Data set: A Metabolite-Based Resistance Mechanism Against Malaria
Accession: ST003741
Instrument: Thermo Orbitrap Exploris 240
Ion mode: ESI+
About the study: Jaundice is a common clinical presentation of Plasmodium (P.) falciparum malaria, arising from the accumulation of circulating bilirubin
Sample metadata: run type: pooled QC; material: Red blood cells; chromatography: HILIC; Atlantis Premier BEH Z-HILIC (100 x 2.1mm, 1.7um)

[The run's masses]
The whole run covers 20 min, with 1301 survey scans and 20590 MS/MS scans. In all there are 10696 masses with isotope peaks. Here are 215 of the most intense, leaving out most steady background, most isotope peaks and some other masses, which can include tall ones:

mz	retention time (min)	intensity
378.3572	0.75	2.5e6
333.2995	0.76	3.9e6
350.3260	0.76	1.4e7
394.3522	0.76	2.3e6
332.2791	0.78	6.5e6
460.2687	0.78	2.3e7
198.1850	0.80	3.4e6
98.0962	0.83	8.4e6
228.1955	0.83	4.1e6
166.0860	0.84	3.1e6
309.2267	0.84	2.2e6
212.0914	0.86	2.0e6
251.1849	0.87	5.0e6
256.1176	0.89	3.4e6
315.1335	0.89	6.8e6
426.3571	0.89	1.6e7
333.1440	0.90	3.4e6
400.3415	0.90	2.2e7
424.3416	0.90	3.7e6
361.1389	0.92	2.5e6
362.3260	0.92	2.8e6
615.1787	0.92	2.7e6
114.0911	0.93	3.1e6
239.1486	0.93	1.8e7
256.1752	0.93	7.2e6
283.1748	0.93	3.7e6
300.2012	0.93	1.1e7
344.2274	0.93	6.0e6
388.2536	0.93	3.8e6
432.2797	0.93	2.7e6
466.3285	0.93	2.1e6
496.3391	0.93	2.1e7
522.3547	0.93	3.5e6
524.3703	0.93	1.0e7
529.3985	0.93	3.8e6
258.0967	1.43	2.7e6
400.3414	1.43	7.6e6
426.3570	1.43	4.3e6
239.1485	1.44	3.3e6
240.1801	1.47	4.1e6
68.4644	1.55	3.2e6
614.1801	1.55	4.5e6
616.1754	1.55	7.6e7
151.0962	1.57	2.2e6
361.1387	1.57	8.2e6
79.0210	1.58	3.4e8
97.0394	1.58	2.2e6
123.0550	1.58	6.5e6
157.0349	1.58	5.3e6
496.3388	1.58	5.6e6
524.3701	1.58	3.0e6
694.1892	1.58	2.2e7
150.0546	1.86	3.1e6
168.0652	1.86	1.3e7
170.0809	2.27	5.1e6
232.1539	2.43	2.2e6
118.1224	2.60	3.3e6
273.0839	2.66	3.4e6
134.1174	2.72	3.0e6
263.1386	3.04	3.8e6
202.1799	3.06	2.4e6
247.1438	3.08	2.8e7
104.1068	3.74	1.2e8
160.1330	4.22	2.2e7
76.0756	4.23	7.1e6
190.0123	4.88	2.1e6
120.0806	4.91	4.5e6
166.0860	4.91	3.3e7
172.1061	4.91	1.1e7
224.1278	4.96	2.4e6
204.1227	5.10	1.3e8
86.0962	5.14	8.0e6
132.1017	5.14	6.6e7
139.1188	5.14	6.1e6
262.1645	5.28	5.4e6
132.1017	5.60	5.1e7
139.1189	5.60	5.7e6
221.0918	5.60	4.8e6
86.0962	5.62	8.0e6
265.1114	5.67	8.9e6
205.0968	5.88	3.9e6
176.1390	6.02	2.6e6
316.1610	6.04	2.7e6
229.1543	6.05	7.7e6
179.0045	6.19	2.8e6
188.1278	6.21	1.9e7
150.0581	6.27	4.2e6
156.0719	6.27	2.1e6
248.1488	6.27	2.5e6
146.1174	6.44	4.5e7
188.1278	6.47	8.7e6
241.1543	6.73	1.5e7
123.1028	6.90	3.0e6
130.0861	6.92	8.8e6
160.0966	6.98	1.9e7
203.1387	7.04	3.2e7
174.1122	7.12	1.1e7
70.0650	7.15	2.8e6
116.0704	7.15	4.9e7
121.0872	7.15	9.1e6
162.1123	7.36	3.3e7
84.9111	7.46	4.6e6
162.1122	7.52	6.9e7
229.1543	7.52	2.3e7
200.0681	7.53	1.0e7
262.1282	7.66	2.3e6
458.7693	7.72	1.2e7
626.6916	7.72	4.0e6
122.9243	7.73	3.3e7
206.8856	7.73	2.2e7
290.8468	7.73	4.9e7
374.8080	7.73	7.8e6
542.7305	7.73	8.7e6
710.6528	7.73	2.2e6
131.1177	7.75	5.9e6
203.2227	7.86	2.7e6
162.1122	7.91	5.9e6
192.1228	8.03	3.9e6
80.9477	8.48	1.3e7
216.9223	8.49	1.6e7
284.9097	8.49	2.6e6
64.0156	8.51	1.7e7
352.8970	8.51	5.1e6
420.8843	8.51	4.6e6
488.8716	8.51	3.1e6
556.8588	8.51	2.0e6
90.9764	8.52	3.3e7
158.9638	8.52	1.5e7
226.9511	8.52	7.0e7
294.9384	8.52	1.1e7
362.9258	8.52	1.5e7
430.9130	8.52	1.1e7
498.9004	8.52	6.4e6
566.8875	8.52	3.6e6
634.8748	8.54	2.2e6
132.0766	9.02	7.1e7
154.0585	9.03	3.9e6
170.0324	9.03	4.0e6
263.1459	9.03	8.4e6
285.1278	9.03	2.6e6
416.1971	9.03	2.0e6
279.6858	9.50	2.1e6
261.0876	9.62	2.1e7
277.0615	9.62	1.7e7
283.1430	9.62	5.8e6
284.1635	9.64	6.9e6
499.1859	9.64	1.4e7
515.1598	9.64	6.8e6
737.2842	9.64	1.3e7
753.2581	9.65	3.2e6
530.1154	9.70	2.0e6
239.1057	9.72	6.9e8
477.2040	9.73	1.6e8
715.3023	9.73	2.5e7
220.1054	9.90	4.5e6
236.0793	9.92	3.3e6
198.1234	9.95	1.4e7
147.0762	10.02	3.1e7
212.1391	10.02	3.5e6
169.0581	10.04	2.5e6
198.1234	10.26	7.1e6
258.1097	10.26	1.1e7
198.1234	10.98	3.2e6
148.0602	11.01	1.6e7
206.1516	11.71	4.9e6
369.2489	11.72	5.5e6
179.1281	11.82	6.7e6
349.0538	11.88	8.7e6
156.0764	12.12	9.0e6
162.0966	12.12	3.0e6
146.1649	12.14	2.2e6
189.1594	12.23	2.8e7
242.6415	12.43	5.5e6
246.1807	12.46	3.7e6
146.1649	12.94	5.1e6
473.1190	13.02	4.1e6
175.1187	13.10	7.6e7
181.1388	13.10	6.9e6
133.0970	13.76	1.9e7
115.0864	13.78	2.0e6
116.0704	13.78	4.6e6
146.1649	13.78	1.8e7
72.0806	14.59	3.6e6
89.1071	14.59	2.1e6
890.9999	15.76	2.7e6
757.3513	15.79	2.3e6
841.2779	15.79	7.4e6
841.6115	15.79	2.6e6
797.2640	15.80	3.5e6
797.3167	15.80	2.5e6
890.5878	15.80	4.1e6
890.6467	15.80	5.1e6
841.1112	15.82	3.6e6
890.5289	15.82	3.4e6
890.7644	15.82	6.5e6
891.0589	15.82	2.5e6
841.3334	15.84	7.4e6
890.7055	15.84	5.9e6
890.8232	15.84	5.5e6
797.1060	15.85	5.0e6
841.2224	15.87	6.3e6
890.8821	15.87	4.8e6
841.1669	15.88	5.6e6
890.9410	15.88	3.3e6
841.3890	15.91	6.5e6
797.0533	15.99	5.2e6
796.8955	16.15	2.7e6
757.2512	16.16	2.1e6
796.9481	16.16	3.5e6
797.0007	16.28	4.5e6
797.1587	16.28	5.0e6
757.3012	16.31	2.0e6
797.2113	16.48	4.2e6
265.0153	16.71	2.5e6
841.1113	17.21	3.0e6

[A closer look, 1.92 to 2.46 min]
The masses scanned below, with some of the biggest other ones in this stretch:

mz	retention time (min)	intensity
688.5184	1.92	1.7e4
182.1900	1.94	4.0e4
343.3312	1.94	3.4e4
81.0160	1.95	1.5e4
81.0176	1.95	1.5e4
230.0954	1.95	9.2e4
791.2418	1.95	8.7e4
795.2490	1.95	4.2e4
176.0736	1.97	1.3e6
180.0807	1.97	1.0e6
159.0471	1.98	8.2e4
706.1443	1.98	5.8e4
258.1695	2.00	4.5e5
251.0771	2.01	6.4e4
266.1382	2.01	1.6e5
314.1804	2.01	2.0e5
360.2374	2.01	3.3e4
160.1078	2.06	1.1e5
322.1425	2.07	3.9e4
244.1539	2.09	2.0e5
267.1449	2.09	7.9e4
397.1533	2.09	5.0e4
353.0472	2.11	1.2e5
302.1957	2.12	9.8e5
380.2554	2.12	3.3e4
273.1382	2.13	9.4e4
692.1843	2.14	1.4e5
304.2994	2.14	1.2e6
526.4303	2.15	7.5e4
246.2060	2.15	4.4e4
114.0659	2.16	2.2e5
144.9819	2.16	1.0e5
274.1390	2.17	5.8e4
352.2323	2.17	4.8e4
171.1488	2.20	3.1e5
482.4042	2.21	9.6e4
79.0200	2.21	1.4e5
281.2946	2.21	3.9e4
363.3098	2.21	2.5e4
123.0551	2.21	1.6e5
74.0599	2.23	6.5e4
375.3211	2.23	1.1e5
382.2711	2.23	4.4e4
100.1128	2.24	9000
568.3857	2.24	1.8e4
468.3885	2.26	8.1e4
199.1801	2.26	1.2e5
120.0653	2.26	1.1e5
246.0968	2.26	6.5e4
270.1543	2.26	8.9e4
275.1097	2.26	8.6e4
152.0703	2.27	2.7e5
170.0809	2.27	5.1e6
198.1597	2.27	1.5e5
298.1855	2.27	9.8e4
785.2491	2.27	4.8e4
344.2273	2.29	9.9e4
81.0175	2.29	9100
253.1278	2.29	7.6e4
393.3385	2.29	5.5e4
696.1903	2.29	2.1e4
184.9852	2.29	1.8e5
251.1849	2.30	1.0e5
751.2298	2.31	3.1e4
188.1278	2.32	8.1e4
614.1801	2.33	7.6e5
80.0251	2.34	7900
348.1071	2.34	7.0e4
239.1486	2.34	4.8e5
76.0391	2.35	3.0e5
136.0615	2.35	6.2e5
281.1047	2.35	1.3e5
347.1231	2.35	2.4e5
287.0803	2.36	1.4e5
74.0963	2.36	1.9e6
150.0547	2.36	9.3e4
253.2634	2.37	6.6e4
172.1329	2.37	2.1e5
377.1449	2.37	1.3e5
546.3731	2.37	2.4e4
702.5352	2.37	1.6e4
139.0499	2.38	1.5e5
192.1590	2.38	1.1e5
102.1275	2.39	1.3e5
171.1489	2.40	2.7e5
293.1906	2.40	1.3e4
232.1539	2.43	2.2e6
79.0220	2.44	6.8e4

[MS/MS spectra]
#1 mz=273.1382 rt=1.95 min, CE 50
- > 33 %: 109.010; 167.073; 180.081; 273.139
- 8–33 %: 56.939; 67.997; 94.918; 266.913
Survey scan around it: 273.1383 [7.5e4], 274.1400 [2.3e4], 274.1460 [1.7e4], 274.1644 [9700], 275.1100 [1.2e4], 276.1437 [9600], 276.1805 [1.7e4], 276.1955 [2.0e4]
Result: The ion is C19H17N2+. A better scan would help confirm this. Estimated probability 0.97.
Ranked candidates for C19H16N2 [M+H]+: 9-(2-pyridin-2-ylethyl)carbazole, c1ccc(CCn2c3ccccc3c3ccccc32)nc1: 0.07; 9-(2-pyridin-4-ylethyl)carbazole, c1ccc2c(c1)c1ccccc1n2CCc1ccncc1: 0.05; not listed: 0.88
Fragment ions: m/z 167.073 C12H9N+•; m/z 180.081 C13H10N+; m/z 273.139 C19H17N2+ (precursor)

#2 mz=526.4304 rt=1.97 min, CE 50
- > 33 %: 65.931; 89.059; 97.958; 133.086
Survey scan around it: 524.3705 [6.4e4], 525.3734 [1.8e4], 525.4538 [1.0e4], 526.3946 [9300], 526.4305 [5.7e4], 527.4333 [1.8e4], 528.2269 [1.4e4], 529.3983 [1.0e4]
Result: Ion formula probably C27H60NO8+. A better scan would help confirm this. Estimated probability 0.69.

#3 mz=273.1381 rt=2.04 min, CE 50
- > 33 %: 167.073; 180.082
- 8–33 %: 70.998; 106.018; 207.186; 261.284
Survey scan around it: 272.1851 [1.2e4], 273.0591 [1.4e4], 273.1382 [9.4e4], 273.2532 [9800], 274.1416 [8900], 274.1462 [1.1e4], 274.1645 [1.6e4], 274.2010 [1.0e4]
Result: The ion is C19H17N2+. A better scan would help confirm this.

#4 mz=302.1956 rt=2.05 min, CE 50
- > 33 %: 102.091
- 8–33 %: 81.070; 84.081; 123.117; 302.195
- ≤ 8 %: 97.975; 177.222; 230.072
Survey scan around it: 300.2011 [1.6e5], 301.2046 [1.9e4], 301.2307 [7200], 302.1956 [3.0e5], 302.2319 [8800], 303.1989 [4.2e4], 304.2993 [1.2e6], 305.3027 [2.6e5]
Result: Tentatively CC1(C)CC(OC(=O)CCC(=O)O)CC(C)(C)N1CCO (C15H27NO5, [M+H]+). Estimated probability 0.63.
Ranked candidates for C15H27NO5 [M+H]+: CC1(C)CC(OC(=O)CCC(=O)O)CC(C)(C)N1CCO: 0.63; CC1(C)CC(O)CC(C)(C)N1CCOC(=O)CCC(=O)O: 0.05; CCON1C(C)(C)CC(OC(=O)CCC(=O)O)CC1(C)C: 0.04; CC(O)N1C(C)(C)CC(OC(=O)CCC(=O)O)CC1(C)C: 0.03; not listed: 0.25
Fragment ions: m/z 81.070 C6H9+; m/z 84.081 C5H10N+; m/z 102.091 C5H12NO+; m/z 123.117 C9H15+; m/z 302.195 C15H28NO5+ (precursor)

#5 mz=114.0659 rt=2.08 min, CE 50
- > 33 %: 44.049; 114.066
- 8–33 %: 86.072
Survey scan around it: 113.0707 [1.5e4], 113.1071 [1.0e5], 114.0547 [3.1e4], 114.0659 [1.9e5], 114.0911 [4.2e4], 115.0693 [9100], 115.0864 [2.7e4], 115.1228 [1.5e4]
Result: [M+H]+ of C4H7N3O, probably Creatinine, CN1CC(=O)NC1=N. Estimated probability 0.85.
Ranked candidates for C4H7N3O [M+H]+: Creatinine, CN1CC(=O)NC1=N: 0.85; not listed: 0.15
Fragment ions: m/z 44.049 C2H6N+; m/z 86.072 C3H8N3+; m/z 114.066 C4H8N3O+ (precursor)

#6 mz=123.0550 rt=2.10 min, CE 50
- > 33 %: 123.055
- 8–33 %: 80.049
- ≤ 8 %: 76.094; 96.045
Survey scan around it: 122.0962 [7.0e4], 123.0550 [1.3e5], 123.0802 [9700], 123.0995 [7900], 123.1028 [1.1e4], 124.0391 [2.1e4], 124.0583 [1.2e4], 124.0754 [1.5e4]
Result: Tentatively Nicotinamide, NC(=O)c1cccnc1 (C6H6N2O, [M+H]+). Estimated probability 0.51.
Ranked candidates for C6H6N2O [M+H]+: Nicotinamide, NC(=O)c1cccnc1: 0.51; Isonicotinamide, NC(=O)c1ccncc1: 0.17; not listed: 0.32
Fragment ions: m/z 80.049 C5H6N+; m/z 96.045 C5H6NO+; m/z 123.055 C6H7N2O+ (precursor)

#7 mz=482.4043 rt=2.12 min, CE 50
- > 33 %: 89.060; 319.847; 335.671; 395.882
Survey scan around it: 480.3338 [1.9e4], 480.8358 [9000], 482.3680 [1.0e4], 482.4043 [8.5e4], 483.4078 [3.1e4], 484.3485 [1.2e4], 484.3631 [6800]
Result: Ion formula probably C25H56NO7+. A better scan would help confirm this. Much of the strong signal is not assigned to this ion.

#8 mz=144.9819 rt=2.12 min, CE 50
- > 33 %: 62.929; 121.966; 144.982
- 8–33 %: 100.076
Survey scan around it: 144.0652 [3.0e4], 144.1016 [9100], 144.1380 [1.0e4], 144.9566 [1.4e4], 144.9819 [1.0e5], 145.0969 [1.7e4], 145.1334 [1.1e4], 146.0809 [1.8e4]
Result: Likely inorganic or metal-containing ion. A better scan would help confirm this. Estimated probability 0.78.

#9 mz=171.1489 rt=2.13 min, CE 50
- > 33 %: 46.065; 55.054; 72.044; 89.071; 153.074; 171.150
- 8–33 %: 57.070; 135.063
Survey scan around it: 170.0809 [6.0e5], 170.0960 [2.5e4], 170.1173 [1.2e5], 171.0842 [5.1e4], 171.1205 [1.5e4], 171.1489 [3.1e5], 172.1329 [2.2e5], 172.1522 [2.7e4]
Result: [M+H]+ of C9H18N2O, probably 3-Cyclohexyl-1,1-dimethylurea, CN(C)C(=O)NC1CCCCC1. Estimated probability 0.89. Likely class: Organic carbonic acids and derivatives.
Ranked candidates for C9H18N2O [M+H]+: 3-Cyclohexyl-1,1-dimethylurea, CN(C)C(=O)NC1CCCCC1: 0.89; not listed: 0.11
Fragment ions: m/z 46.065 C2H8N+; m/z 55.054 C4H7+; m/z 57.070 C4H9+; m/z 72.044 C3H6NO+; m/z 89.071 C3H9N2O+; m/z 171.150 C9H19N2O+ (precursor)

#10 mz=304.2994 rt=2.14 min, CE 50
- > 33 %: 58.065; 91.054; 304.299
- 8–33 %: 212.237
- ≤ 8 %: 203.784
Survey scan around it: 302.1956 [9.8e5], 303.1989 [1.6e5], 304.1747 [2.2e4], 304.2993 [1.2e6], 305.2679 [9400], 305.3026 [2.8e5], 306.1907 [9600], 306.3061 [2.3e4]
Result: [M]+ of C21H38N: Benzododecinium, CCCCCCCCCCCC[N+](C)(C)Cc1ccccc1, or an isomer much like it. Estimated probability 0.97. Likely class: Benzene and substituted derivatives.
Fragment ions: m/z 58.065 C3H8N+; m/z 91.054 C7H7+; m/z 212.237 C14H30N+; m/z 304.299 C21H38N+ (precursor)

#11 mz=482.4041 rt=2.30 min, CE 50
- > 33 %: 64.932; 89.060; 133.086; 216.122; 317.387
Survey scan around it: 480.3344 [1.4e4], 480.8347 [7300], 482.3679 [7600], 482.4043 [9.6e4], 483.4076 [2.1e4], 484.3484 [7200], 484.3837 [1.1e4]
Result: Likely formula C25H52O7 ([M+NH4]+, ion C25H56NO7+). Estimated probability 0.91. Likely class: Organooxygen compounds. A better scan would help confirm this.
Ranked candidates for C25H52O7 [M+NH4]+: CCCCCCCCCCCCCOCCOCCOCCOCCOCCOCCO: 0.46; CC(C)CCCCCCCCCCOCCOCCOCCOCCOCCOCCO: 0.03; not listed: 0.51

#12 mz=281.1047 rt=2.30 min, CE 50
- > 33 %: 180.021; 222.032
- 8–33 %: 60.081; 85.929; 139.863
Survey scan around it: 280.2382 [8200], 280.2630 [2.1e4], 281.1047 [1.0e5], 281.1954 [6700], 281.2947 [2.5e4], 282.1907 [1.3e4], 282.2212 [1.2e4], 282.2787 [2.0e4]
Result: [M]+ of C14H18ClN2O2; probably 4-[(3-chlorophenyl)carbamoyloxy]but-2-ynyl-trimethylazanium, C[N+](C)(C)CC#CCOC(=O)Nc1cccc(Cl)c1 or a near isomer. A better scan would help confirm this. Estimated probability 0.77.
Ranked candidates for C14H18ClN2O2 [M]+: 4-[(3-chlorophenyl)carbamoyloxy]but-2-ynyl-trimethylazanium, C[N+](C)(C)CC#CCOC(=O)Nc1cccc(Cl)c1: 0.34; not listed: 0.66
Fragment ions: m/z 60.081 C3H10N+; m/z 180.021 C9H7ClNO+; m/z 222.032 C11H9ClNO2+

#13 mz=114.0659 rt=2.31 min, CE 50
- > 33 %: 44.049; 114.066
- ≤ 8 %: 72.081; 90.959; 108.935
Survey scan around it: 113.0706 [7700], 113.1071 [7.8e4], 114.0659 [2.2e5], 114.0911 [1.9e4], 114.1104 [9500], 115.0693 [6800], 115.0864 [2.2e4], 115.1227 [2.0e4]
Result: Likely formula C4H7N3O ([M+H]+, ion C4H8N3O+). Estimated probability 0.83.
Ranked candidates for C4H7N3O [M+H]+: Creatinine, CN1CC(=O)NC1=N: 0.34; not listed: 0.66
Fragment ions: m/z 44.049 C2H6N+; m/z 114.066 C4H8N3O+ (precursor)

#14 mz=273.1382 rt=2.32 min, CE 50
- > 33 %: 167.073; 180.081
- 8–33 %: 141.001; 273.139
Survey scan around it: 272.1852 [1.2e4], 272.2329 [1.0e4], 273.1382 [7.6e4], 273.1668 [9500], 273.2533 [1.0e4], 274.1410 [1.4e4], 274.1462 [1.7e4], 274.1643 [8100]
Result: The ion is C19H17N2+. A better scan would help confirm this. Estimated probability 0.94.
Ranked candidates for C19H16N2 [M+H]+: N,N'-diphenylbenzenecarboximidamide, c1ccc(N=C(Nc2ccccc2)c2ccccc2)cc1: 0.22; N-(benzhydrylideneamino)aniline, c1ccc(NN=C(c2ccccc2)c2ccccc2)cc1: 0.05; not listed: 0.73
Fragment ions: m/z 167.073 C12H9N+•; m/z 180.081 C13H10N+; m/z 273.139 C19H17N2+ (precursor)

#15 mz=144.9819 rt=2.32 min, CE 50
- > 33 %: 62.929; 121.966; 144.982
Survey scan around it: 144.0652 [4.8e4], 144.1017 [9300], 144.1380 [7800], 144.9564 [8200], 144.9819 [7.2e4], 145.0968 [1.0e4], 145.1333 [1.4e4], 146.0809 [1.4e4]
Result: Likely inorganic or metal-containing ion. Estimated probability 0.80.

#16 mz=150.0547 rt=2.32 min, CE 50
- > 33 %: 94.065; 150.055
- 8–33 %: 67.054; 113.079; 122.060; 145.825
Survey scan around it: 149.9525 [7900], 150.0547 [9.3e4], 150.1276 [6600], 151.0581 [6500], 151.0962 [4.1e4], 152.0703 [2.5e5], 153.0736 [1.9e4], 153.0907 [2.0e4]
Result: Likely formula C8H7NO2 ([M+H]+, ion C8H8NO2+). Estimated probability 0.88.
Ranked candidates for C8H7NO2 [M+H]+: 4-methylfuro[2,3-b]pyridin-3-one, Cc1ccnc2c1C(=O)CO2: 0.07; 4H-3,1-benzoxazin-6-ol, Oc1ccc2c(c1)COC=N2: 0.03; not listed: 0.90
Fragment ions: m/z 67.054 C5H7+; m/z 94.065 C6H8N+; m/z 122.060 C7H8NO+; m/z 150.055 C8H8NO2+ (precursor)

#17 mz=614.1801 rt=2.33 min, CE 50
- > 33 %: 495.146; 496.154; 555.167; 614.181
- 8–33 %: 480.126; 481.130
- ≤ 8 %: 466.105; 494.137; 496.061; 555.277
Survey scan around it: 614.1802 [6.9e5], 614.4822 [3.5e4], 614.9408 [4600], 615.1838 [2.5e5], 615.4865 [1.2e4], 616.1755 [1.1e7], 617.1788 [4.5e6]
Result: Not annotated.

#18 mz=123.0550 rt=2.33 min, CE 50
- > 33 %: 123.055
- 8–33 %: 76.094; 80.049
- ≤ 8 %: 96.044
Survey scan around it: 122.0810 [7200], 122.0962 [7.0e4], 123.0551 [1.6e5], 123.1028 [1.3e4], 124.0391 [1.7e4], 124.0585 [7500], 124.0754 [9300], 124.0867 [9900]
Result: Tentatively Nicotinamide, NC(=O)c1cccnc1 (C6H6N2O, [M+H]+). Estimated probability 0.51.
Ranked candidates for C6H6N2O [M+H]+: Nicotinamide, NC(=O)c1cccnc1: 0.51; Isonicotinamide, NC(=O)c1ccncc1: 0.12; not listed: 0.37
Fragment ions: m/z 80.049 C5H6N+; m/z 96.044 C5H6NO+; m/z 123.055 C6H7N2O+ (precursor)

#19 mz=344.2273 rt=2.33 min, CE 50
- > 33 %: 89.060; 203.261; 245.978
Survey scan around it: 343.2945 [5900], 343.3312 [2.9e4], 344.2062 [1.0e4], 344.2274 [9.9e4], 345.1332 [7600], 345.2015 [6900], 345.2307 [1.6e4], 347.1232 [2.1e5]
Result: Tentatively heptaethylene glycol, OCCOCCOCCOCCOCCOCCOCCO (C14H30O8, [M+NH4]+).

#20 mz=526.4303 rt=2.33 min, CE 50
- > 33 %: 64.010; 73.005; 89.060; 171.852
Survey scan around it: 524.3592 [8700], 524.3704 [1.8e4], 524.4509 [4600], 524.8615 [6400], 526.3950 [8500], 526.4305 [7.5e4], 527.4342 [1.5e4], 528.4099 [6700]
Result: Ion formula probably C27H60NO8+. A better scan would help confirm this. Much of the strong signal is not assigned to this ion.

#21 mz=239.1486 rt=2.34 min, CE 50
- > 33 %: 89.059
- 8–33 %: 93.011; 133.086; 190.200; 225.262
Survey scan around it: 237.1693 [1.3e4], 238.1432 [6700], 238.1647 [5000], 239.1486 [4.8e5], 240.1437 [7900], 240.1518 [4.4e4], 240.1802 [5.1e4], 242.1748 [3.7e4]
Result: Tentatively pentaethylene glycol, OCCOCCOCCOCCOCCO (C10H22O6, [M+H]+). Estimated probability 0.52.
Ranked candidates for C10H22O6 [M+H]+: pentaethylene glycol, OCCOCCOCCOCCOCCO: 0.52; not listed: 0.48
Fragment ions: m/z 89.059 C4H9O2+; m/z 133.086 C6H13O3+

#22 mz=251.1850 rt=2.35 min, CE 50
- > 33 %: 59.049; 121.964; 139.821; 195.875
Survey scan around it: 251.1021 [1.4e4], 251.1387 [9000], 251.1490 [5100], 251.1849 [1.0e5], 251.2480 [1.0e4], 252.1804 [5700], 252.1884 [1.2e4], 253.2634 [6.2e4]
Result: Ion formula probably C12H27O5+. Much of the strong signal is not assigned to this ion.

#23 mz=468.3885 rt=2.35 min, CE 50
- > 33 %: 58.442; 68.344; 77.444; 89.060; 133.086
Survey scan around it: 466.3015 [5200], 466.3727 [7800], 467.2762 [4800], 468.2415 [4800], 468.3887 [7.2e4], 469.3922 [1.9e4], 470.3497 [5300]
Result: Ion formula probably C24H54NO7+. A better scan would help confirm this. Estimated probability 0.69.
Ranked candidates for C24H50O7 [M+NH4]+: Hexaethylene glycol monododecyl ether, CCCCCCCCCCCCOCCOCCOCCOCCOCCOCCO: 0.17; not listed: 0.83

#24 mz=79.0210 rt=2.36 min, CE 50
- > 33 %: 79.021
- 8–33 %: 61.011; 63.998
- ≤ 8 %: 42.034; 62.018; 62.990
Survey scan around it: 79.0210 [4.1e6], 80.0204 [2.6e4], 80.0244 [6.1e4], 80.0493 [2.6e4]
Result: [M+H]+ of C2H6OS, probably Dimethyl sulfoxide, C[S+](C)[O-]. Estimated probability 0.89.
Ranked candidates for C2H6OS [M+H]+: Dimethyl sulfoxide, C[S+](C)[O-]: 0.89; not listed: 0.11
Fragment ions: m/z 61.011 C2H5S+; m/z 79.021 C2H7OS+ (precursor)

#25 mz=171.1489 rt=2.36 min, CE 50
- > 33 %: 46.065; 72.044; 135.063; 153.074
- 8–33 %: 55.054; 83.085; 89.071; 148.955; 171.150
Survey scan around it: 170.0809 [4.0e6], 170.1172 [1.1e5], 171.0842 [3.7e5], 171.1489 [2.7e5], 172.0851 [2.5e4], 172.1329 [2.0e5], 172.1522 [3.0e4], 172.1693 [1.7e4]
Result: The ion is C9H19N2O+. Much of the strong signal is not assigned to this ion. The spectrum may be mixed.

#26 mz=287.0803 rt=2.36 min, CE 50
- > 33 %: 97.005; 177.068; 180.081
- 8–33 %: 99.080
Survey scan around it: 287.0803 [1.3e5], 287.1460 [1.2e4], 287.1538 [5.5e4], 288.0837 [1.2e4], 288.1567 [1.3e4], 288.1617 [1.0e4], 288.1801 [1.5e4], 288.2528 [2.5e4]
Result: Tentatively CCC1(COP(C)(=O)OC)COP(C)(=O)OC1 (C9H20O6P2, [M+H]+). A better scan would help confirm this. Estimated probability 0.66.
Ranked candidates for C9H20O6P2 [M+H]+: CCC1(COP(C)(=O)OC)COP(C)(=O)OC1: 0.66; not listed: 0.34
Fragment ions: m/z 97.005 CH6O3P+; m/z 99.080 C6H11O+; m/z 177.068 C7H14O3P+

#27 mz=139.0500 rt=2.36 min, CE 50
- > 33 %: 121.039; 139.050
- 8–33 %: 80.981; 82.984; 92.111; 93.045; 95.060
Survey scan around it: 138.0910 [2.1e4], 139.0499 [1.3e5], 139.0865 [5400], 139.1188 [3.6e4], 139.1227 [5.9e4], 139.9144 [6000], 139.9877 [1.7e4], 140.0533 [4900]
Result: Tentatively Urocanic acid, O=C(O)C=Cc1cnc[nH]1 (C6H6N2O2, [M+H]+). Estimated probability 0.65. Likely class: Azoles.
Ranked candidates for C6H6N2O2 [M+H]+: Urocanic acid, O=C(O)C=Cc1cnc[nH]1: 0.65; not listed: 0.35
Fragment ions: m/z 93.045 C5H5N2+; m/z 95.060 C5H7N2+; m/z 121.039 C6H5N2O+; m/z 139.050 C6H7N2O2+ (precursor)

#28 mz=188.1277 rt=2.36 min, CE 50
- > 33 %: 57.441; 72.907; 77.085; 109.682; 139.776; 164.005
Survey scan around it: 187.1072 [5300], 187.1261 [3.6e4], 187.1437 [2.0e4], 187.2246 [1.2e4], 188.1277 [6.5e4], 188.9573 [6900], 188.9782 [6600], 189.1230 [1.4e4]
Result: Ion formula probably C9H18NO3+. A better scan would help confirm this. Much of the strong signal is not assigned to this ion.

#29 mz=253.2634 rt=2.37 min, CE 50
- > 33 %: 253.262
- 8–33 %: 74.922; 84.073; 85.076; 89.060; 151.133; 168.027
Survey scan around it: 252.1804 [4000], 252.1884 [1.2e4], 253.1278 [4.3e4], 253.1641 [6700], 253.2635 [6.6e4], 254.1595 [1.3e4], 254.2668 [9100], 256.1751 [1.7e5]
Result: Ion formula probably C16H33N2+. A better scan would help confirm this.

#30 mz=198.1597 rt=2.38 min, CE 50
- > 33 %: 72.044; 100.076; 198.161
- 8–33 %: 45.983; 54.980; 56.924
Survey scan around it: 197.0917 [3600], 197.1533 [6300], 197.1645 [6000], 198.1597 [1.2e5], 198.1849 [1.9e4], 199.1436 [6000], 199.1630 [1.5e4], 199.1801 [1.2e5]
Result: Likely formula C10H19N3O ([M+H]+, ion C10H20N3O+). Estimated probability 0.80.
Ranked candidates: Diethylcarbamazine N-oxide, CCN(CC)C(=O)N1CC[N+](C)([O-])CC1 as [M+H-H2O]+: 0.06; CCN(CC)C(=O)N1C=CN(C)CC1 as [M+H]+ (in silico): 0.04; not listed: 0.90
Fragment ions: m/z 72.044 C3H6NO+; m/z 100.076 C5H10NO+; m/z 198.161 C10H20N3O+ (precursor)

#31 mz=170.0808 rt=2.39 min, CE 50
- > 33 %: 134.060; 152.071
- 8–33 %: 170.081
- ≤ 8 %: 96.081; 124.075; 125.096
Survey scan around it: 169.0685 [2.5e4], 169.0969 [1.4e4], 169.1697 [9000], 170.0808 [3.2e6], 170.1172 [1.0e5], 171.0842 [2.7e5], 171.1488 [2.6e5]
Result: Best structure, with high confidence: pyridoxine, Cc1ncc(CO)c(CO)c1O (C8H11NO3, [M+H]+). Estimated probability 0.90. Likely class: Pyridines and derivatives.
Ranked candidates for C8H11NO3 [M+H]+: pyridoxine, Cc1ncc(CO)c(CO)c1O: 0.90; not listed: 0.10
Fragment ions: m/z 124.075 C7H10NO+; m/z 134.060 C8H8NO+; m/z 152.071 C8H10NO2+; m/z 170.081 C8H12NO3+ (precursor)

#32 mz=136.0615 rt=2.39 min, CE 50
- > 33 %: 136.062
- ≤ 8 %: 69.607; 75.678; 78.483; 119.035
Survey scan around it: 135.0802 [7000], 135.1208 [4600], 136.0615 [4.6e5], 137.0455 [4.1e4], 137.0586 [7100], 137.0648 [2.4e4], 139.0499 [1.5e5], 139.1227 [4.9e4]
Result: The ion is C5H6N5+. A better scan would help confirm this. Estimated probability 0.98.
Fragment ions: m/z 119.035 C5H3N4+; m/z 136.062 C5H6N5+ (precursor)

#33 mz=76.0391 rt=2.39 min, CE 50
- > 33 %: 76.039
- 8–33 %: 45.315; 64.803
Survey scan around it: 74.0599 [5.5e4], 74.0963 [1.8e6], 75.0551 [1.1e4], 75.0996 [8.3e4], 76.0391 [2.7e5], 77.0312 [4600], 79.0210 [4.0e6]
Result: Ion formula probably C2H6NO2+. A better scan would help confirm this.

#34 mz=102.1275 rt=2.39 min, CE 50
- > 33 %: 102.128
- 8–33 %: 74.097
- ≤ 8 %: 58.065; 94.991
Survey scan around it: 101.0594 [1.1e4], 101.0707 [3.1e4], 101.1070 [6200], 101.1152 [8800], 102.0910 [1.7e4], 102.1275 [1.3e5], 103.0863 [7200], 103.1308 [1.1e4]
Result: Likely formula C6H15N ([M+H]+, ion C6H16N+). Estimated probability 0.83.
Ranked candidates for C6H15N [M+H]+: Triethylamine, CCN(CC)CC: 0.43; hexylamine, CCCCCCN: 0.15; not listed: 0.42
Fragment ions: m/z 58.065 C3H8N+; m/z 74.097 C4H12N+; m/z 102.128 C6H16N+ (precursor)

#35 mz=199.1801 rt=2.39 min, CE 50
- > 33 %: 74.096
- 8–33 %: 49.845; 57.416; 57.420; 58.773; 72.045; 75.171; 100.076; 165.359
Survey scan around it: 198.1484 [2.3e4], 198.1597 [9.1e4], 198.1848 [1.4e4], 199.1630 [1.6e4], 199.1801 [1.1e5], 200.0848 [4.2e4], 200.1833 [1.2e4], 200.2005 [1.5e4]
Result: Likely formula C11H22N2O ([M+H]+, ion C11H23N2O+). Estimated probability 0.95. Likely class: Organic carbonic acids and derivatives.
Ranked candidates for C11H22N2O [M+H]+: 3-cyclohexyl-1,1-diethylurea, CCN(CC)C(=O)NC1CCCCC1: 0.20; not listed: 0.80
Fragment ions: m/z 72.045 C3H6NO+; m/z 74.096 C4H12N+; m/z 100.076 C5H10NO+

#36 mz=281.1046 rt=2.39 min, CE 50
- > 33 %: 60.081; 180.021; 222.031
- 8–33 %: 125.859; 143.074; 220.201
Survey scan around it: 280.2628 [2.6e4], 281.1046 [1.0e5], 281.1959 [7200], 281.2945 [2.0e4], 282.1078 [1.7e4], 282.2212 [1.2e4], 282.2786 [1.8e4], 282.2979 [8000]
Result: Likely formula C14H18ClN2O2 ([M]+, ion C14H18ClN2O2+). Estimated probability 0.80.
Ranked candidates for C14H18ClN2O2 [M]+: C[N+](C)(C)C(Cc1c[nH]c2ccc(Cl)cc12)C(=O)O (in silico): 0.07; C[N+](C)(C)C(Cc1c[nH]c2c(Cl)cccc12)C(=O)O (in silico): 0.05; not listed: 0.88
Fragment ions: m/z 60.081 C3H10N+; m/z 180.021 C9H7ClNO+; m/z 222.031 C11H9ClNO2+

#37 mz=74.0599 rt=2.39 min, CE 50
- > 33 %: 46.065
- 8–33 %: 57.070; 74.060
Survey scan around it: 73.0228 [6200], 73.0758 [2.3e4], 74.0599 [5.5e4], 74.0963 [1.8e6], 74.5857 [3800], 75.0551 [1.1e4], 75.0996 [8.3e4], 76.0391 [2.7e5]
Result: Likely formula C3H7NO ([M+H]+, ion C3H8NO+). Estimated probability 0.98. The spectrum may be mixed.
Ranked candidates for C3H7NO [M+H]+: Dimethylformamide, CN(C)C=O: 0.49; N-Methylacetamide, CNC(C)=O: 0.11; not listed: 0.40
Fragment ions: m/z 46.065 C2H8N+; m/z 74.060 C3H8NO+ (precursor)

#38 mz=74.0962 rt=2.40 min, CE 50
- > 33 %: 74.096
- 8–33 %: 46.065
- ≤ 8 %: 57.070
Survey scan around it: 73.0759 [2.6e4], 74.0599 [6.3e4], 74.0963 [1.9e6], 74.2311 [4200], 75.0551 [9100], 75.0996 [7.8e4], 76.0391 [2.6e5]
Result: The ion is C4H12N+. Estimated probability 1.00. Likely class: Organonitrogen compounds. May be an in-source fragment.
Fragment ions: m/z 46.065 C2H8N+; m/z 57.070 C4H9+; m/z 74.096 C4H12N+ (precursor)

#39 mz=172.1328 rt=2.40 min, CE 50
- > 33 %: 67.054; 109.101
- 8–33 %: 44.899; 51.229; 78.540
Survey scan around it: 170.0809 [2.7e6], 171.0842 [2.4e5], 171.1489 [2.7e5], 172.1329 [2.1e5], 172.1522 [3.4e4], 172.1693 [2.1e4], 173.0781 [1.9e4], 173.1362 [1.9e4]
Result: The ion is C9H18NO2+. Estimated probability 1.00.
Fragment ions: m/z 67.054 C5H7+; m/z 109.101 C8H13+

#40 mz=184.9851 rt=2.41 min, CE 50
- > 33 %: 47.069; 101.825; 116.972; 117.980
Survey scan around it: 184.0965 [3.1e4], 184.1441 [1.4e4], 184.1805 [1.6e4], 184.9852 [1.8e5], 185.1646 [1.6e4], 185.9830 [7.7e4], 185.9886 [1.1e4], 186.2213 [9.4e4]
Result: Likely inorganic or metal-containing ion. A better scan would help confirm this. Estimated probability 0.78.

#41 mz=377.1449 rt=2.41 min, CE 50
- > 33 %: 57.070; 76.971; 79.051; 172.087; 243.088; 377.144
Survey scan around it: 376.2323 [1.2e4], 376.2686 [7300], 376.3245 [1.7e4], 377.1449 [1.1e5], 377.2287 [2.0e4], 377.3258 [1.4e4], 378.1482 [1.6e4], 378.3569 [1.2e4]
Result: [M+H]+ of C17H20N4O6: Riboflavin, Cc1cc2nc3c(=O)[nH]c(=O)nc-3n(CC(O)C(O)C(O)CO)c2cc1C, or an isomer much like it. Estimated probability 0.95.
Ranked candidates for C17H20N4O6 [M+H]+: Riboflavin, Cc1cc2nc3c(=O)[nH]c(=O)nc-3n(CC(O)C(O)C(O)CO)c2cc1C: 0.49; Cc1ccc2c(nc3c(=O)[nH]c(=O)nc-3n2CC(O)C(O)C(O)CO)c1C: 0.19; C=c1nc2c(c(=O)[nH]1)=Nc1cc(C)c(O)cc1N2CC(O)C(O)C(O)CO: 0.04; not listed: 0.28
Fragment ions: m/z 57.070 C4H9+; m/z 172.087 C10H10N3+; m/z 243.088 C12H11N4O2+; m/z 377.144 C17H21N4O6+ (precursor)

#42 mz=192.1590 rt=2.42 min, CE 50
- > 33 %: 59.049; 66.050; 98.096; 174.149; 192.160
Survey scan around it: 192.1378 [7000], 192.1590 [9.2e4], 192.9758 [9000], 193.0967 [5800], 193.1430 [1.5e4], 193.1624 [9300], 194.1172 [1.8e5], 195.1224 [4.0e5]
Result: [M+H]+ of C9H21NO3; a weak lead is Triisopropanolamine, CC(O)CN(CC(C)O)CC(C)O or something close to it. Estimated probability 0.53.
Ranked candidates for C9H21NO3 [M+H]+: Triisopropanolamine, CC(O)CN(CC(C)O)CC(C)O: 0.43; not listed: 0.57
Fragment ions: m/z 59.049 C3H7O+; m/z 98.096 C6H12N+; m/z 174.149 C9H20NO2+; m/z 192.160 C9H22NO3+ (precursor)

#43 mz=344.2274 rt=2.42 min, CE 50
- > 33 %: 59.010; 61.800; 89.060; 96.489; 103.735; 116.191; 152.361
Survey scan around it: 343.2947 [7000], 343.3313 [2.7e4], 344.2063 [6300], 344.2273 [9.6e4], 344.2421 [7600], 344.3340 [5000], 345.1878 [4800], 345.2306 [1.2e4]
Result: Ion formula probably C14H34NO8+. A better scan would help confirm this. Much of the strong signal is not assigned to this ion.

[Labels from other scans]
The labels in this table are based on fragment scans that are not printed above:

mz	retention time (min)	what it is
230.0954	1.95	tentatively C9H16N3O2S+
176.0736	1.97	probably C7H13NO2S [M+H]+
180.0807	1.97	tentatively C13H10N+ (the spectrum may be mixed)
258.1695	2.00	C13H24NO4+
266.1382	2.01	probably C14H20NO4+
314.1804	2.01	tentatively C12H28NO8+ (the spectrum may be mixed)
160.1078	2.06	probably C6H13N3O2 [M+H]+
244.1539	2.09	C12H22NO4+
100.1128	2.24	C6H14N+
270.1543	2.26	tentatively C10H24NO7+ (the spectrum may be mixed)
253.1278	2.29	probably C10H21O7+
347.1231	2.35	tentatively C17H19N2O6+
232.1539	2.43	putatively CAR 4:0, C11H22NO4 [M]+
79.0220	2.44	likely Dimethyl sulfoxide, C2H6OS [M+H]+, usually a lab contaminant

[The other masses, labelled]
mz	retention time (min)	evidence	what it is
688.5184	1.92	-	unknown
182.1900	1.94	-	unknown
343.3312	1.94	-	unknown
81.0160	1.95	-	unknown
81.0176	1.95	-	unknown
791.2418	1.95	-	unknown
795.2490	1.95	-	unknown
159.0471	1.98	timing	probably [M+H-NH3]+ of the molecule that gives 176.0736 (C7H13NO2S)
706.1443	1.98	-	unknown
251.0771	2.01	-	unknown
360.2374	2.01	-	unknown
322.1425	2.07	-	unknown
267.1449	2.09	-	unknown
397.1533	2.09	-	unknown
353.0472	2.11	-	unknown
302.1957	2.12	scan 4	tentatively CC1(C)CC(OC(=O)CCC(=O)O)CC(C)(C)N1CCO, C15H27NO5 [M+H]+, usually a lab contaminant
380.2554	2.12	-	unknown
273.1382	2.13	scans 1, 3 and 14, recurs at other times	probably C19H17N2+ (perhaps background, or a peak's tail)
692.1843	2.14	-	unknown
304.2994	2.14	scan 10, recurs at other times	Benzododecinium or an isomer, C21H38N [M]+, usually a lab contaminant (perhaps background, or a peak's tail)
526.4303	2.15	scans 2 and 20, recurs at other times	tentatively C27H60NO8+ (perhaps background, or a peak's tail)
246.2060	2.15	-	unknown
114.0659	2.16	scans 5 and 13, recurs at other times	likely Creatinine, C4H7N3O [M+H]+ (perhaps background, or a peak's tail)
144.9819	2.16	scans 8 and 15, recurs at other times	probably an inorganic or metal-containing ion (perhaps background, or a peak's tail)
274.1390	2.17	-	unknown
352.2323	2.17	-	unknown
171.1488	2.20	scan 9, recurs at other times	likely 3-Cyclohexyl-1,1-dimethylurea, C9H18N2O [M+H]+ (perhaps background, or a peak's tail)
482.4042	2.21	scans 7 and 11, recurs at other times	probably C25H52O7 [M+NH4]+ (perhaps background, or a peak's tail)
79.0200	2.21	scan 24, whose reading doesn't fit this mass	unknown
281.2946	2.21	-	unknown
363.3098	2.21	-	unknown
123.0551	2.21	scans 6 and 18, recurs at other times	tentatively Nicotinamide, C6H6N2O [M+H]+ (perhaps background, or a peak's tail)
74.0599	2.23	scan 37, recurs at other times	probably C3H7NO [M+H]+ (the spectrum may be mixed) (perhaps background, or a peak's tail)
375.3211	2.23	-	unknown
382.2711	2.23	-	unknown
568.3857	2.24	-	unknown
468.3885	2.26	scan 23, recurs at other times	tentatively C24H54NO7+ (perhaps background, or a peak's tail)
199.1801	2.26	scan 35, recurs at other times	probably C11H22N2O [M+H]+ (perhaps background, or a peak's tail)
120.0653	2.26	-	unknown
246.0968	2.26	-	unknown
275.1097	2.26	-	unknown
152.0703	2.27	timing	probably [M+H-H2O]+ of the molecule that gives 170.0809 (pyridoxine)
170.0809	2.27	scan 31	pyridoxine, C8H11NO3 [M+H]+
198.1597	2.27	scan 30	probably C10H19N3O [M+H]+
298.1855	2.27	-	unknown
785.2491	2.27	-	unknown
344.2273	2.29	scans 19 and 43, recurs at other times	tentatively heptaethylene glycol, C14H30O8 [M+NH4]+, usually a lab contaminant (perhaps background, or a peak's tail)
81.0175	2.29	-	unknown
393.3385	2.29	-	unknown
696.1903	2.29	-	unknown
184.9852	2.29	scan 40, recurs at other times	probably an inorganic or metal-containing ion (perhaps background, or a peak's tail)
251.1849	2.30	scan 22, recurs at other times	tentatively C12H27O5+ (the spectrum may be mixed) (perhaps background, or a peak's tail)
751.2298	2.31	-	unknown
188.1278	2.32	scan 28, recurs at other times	tentatively C9H18NO3+ (the spectrum may be mixed) (perhaps background, or a peak's tail)
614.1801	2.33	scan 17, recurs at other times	unknown (perhaps background, or a peak's tail)
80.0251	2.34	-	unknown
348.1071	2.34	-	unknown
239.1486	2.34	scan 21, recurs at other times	tentatively pentaethylene glycol, C10H22O6 [M+H]+, usually a lab contaminant (perhaps background, or a peak's tail)
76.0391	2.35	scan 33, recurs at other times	tentatively C2H6NO2+ (perhaps background, or a peak's tail)
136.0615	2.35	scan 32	probably C5H6N5+
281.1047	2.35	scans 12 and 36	likely 4-[(3-chlorophenyl)carbamoyloxy]but-2-ynyl-trimethylazanium or an isomer, C14H18ClN2O2 [M]+
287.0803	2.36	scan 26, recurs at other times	tentatively CCC1(COP(C)(=O)OC)COP(C)(=O)OC1, C9H20O6P2 [M+H]+, usually a lab contaminant (perhaps background, or a peak's tail)
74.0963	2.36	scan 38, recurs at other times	C4H12N+ (perhaps background, or a peak's tail)
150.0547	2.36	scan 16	probably C8H7NO2 [M+H]+
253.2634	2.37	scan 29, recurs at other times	tentatively C16H33N2+ (perhaps background, or a peak's tail)
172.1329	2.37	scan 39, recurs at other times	C9H18NO2+ (perhaps background, or a peak's tail)
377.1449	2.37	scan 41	Riboflavin or an isomer, C17H20N4O6 [M+H]+
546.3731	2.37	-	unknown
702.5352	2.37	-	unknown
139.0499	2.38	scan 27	tentatively Urocanic acid, C6H6N2O2 [M+H]+
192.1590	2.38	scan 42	tentatively Triisopropanolamine or an isomer, C9H21NO3 [M+H]+, usually a lab contaminant
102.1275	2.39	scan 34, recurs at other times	probably C6H15N [M+H]+ (perhaps background, or a peak's tail)
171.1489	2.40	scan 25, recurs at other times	probably C9H19N2O+ (the spectrum may be mixed) (perhaps background, or a peak's tail)
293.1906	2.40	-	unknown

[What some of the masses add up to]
- At 1.97 min, 2 masses probably come from one molecule, C7H13NO2S: 176.0736 [M+H]+ and 159.0471 [M+H-NH3]+.
- At 2.27 min, 2 masses probably come from one molecule, pyridoxine (C8H11NO3): 170.0809 [M+H]+ and 152.0703 [M+H-H2O]+.